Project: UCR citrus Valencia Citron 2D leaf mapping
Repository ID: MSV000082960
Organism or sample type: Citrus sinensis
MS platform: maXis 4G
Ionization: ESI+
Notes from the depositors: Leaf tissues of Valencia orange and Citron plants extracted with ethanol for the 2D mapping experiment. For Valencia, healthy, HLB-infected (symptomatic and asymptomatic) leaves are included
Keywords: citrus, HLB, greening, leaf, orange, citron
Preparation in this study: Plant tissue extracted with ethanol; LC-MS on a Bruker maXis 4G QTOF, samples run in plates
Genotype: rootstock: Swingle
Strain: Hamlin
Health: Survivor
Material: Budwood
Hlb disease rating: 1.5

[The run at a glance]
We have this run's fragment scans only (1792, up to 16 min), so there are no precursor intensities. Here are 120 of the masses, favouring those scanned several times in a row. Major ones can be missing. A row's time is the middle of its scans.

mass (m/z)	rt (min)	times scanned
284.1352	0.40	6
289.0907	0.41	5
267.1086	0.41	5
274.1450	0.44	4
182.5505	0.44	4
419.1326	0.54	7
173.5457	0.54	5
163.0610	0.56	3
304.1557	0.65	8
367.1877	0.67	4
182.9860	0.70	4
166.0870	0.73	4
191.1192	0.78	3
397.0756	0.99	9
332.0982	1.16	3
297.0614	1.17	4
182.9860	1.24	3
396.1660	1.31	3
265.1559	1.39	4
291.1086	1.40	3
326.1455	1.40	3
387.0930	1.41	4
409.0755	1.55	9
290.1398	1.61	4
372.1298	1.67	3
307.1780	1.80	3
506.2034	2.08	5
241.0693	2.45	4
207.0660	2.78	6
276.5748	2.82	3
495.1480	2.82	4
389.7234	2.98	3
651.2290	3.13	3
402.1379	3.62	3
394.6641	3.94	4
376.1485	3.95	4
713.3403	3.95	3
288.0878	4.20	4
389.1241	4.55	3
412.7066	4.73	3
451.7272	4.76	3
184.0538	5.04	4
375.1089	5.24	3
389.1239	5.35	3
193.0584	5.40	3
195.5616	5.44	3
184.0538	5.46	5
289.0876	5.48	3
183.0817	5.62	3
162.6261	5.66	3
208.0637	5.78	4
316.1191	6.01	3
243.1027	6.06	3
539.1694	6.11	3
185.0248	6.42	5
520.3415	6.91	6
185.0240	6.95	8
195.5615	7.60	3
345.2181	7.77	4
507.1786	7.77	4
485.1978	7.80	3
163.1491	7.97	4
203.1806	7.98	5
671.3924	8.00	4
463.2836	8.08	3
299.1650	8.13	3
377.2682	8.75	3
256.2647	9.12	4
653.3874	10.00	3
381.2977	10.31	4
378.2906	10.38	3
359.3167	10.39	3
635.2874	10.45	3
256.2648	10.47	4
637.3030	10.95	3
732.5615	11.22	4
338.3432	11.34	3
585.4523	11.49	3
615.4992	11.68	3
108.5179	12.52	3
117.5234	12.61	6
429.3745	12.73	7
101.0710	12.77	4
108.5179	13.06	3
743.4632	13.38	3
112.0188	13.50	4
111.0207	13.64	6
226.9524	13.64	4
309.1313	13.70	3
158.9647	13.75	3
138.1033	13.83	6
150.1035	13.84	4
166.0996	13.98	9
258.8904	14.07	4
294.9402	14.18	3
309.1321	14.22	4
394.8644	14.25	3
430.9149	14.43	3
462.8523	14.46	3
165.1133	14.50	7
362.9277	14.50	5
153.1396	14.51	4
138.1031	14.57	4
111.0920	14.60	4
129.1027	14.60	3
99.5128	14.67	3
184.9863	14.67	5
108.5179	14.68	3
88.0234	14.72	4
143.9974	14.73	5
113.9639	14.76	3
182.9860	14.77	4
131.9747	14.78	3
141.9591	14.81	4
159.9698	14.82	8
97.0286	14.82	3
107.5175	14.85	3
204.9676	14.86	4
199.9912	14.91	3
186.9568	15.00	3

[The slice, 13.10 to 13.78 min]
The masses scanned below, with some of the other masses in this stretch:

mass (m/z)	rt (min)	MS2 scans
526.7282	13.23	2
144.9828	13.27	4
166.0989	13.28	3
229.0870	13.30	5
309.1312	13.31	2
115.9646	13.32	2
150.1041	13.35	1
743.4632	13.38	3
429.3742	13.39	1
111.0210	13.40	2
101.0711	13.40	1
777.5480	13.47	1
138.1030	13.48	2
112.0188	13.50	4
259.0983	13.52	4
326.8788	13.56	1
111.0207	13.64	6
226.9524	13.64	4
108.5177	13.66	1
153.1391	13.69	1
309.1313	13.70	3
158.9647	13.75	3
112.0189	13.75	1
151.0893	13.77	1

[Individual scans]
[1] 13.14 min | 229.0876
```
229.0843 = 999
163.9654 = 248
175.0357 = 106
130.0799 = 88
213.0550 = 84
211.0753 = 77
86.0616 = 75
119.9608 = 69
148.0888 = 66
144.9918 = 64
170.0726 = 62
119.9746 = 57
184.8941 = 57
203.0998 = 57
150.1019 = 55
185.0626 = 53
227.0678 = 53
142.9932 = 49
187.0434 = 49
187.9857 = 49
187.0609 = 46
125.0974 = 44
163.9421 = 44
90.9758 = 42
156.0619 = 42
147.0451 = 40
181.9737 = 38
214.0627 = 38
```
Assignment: Ion formula C14H13O3+; adduct and structure open. A better scan would help confirm this.

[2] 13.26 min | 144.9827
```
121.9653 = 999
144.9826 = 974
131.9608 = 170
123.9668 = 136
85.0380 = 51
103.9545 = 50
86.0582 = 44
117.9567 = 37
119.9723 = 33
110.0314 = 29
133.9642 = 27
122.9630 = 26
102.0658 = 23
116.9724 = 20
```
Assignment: Reads as inorganic or metal-containing ion. Confidence 0.80.

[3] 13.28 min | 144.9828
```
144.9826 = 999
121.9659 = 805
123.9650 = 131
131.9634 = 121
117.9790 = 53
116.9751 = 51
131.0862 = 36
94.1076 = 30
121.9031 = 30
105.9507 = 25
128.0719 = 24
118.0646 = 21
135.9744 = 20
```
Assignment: Reads as inorganic or metal-containing ion. Confidence 0.80.

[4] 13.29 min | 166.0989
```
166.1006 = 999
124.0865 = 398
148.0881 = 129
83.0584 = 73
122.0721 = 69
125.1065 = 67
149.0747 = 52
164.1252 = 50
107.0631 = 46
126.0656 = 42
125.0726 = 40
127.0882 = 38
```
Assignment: Neutral losses: H2O to 148.0881. Formula candidates: C8H12N3O+, score 0.68. The first would be C8H11N3O as [M+H]+. Assuming C8H12N3O+: assigned product ions: 148.0881 C8H10N3+, 126.0656 C5H8N3O+, 124.0865 C6H10N3+, 122.0721 C6H8N3+.

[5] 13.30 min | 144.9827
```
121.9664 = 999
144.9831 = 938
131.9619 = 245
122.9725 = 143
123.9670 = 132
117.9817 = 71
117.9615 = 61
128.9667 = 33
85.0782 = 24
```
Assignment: Reads as inorganic or metal-containing ion. Confidence 0.80.

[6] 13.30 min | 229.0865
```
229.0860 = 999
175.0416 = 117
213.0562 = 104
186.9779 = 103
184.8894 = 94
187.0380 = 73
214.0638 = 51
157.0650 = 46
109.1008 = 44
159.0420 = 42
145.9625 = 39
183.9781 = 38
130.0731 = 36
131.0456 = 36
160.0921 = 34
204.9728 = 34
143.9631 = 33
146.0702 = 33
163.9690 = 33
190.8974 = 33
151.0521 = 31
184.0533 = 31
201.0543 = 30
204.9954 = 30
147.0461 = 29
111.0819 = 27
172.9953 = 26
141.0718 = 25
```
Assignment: Tentative composition C14H13O3+.

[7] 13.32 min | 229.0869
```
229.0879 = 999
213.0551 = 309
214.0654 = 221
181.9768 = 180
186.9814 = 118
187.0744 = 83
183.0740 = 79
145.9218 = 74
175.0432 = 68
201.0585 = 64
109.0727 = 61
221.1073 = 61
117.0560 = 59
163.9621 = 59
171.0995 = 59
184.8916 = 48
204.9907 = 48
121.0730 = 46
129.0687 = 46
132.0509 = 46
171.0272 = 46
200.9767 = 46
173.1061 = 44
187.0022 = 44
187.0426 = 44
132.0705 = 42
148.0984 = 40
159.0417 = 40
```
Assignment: Tentative composition C14H13O3+.

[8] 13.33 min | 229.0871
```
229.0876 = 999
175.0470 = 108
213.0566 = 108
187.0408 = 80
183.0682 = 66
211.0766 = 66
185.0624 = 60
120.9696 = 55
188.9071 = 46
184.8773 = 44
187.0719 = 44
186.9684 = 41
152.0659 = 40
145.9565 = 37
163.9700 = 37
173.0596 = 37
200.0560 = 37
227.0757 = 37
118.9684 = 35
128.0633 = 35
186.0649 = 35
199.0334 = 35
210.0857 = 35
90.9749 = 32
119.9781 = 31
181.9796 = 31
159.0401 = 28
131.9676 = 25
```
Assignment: Tentative composition C14H13O3+.

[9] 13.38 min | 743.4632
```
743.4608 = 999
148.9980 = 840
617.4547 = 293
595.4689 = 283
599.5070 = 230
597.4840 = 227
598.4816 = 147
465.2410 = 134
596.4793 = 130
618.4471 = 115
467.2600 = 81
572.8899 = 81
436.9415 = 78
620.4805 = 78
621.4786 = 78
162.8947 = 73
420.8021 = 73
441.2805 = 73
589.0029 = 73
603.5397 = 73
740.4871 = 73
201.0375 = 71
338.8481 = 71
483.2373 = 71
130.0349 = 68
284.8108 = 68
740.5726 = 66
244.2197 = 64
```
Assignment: Tentative composition C41H69NaO8P+. Confidence 0.51.
Fragment ions: 148.9980 C2H7NaO4P+ | 599.5070 C39H67O4+ | 743.4608 C41H69NaO8P+ precursor
Structure candidates for C41H69O8P [M+Na]+, most likely first: 13% CCC=CCC=CCC=CCCCCCCCC(=O)OCC(COP(=O)(O)OCC)OC(=O)CCCCCCCC=CCC=CCC=CCC | 4% CCC=CCC=CCC=CCC=CCC=CCC=CCCC(=O)OC(COC(=O)CCCCCCCCCCCCC)COP(=O)(O)OCC | 3% CCC=CCC=CCC=CCC=CCCC(=O)OC(COC(=O)CCCCCCCCCC=CCC=CCCCCC)COP(=O)(O)OCC | 3% CCC=CCC=CCC=CCCCCCCCCCC(=O)OC(COC(=O)CCCCCC=CCC=CCC=CCC)COP(=O)(O)OCC | 3% CCC=CCC=CCC=CCC=CCCCCCCC(=O)OC(COC(=O)CCCCCCCC=CCC=CCCC)COP(=O)(O)OCC | 74% something else

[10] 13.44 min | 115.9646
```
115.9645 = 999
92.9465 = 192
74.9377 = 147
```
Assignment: Likely nickel adduct ion: NiC2H4NO+. Confidence 0.61.

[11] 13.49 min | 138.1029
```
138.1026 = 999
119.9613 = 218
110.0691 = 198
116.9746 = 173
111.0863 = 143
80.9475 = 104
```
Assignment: Tentative composition C7H12N3+.

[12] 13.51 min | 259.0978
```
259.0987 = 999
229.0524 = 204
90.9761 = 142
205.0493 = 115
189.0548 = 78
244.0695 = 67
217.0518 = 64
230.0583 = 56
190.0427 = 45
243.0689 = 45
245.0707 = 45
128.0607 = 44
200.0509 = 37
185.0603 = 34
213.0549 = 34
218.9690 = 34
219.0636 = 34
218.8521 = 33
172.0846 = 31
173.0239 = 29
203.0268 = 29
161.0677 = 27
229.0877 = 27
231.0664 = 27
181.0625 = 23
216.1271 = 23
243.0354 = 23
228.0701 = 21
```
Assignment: Ion C15H15O4+, likely [M+H]+ of C15H14O4; structure open.

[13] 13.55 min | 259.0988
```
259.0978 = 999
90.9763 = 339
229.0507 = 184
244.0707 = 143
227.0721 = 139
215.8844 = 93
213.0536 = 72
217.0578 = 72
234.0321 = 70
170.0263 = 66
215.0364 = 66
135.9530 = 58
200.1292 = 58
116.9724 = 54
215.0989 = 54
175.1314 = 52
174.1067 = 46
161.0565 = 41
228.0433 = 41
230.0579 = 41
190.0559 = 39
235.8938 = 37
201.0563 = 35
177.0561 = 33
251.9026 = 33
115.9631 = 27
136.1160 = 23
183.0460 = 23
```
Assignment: Ion formula C15H15O4+; adduct and structure open. A better scan would help confirm this.

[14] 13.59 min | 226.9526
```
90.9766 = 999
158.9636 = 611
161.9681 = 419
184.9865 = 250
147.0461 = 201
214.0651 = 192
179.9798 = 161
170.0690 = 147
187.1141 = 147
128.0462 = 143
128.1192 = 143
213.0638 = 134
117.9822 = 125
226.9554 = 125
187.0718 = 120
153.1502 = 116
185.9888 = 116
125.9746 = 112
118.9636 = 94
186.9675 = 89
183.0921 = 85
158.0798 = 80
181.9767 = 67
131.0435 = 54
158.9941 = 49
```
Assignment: Reads as salt cluster ion. A better scan would help confirm this. Confidence 0.78.

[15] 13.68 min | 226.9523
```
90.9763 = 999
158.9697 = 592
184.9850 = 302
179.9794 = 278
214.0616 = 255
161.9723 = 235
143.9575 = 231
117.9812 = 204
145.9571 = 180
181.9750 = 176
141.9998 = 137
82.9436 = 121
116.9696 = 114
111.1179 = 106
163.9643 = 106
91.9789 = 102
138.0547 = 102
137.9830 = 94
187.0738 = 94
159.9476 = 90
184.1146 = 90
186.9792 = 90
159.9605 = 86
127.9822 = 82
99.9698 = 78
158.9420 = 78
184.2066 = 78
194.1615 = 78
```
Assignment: Reads as salt cluster ion. A better scan would help confirm this. Confidence 0.78.

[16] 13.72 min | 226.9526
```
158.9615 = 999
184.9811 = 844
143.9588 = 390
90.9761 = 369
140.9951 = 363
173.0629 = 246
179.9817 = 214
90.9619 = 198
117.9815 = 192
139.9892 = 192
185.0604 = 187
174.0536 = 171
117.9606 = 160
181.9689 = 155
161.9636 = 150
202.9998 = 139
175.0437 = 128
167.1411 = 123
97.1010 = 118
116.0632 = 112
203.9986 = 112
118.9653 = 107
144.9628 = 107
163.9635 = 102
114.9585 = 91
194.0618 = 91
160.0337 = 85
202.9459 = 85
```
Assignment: Reads as salt cluster ion. A better scan would help confirm this. Confidence 0.77.

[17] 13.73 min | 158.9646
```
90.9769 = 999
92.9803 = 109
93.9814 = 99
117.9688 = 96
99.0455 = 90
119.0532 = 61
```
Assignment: Reads as salt cluster ion. A better scan would help confirm this. Confidence 0.95.

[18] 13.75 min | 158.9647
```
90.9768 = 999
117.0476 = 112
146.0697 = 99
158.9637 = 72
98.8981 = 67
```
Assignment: Reads as salt cluster ion. A better scan would help confirm this. Confidence 0.95.

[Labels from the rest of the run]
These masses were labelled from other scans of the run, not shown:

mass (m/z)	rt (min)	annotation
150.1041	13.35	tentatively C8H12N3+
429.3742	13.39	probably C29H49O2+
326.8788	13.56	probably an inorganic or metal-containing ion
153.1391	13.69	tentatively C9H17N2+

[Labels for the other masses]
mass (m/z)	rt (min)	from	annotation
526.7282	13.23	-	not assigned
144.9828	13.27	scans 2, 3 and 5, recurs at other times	probably an inorganic or metal-containing ion (perhaps background, or a peak's tail)
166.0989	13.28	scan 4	not assigned
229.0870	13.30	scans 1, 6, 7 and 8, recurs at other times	probably C14H13O3+ (perhaps background, or a peak's tail)
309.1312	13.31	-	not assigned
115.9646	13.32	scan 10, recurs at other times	probably a nickel adduct ion (perhaps background, or a peak's tail)
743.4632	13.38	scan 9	tentatively C41H69NaO8P+
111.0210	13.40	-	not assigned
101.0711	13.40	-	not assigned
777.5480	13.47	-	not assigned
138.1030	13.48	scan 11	tentatively C7H12N3+
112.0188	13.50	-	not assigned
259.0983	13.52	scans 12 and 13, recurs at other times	probably C15H14O4 [M+H]+ (perhaps background, or a peak's tail)
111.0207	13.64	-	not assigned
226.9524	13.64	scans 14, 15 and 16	probably a salt cluster ion
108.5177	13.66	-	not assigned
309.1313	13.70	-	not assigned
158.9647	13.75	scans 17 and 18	probably a salt cluster ion
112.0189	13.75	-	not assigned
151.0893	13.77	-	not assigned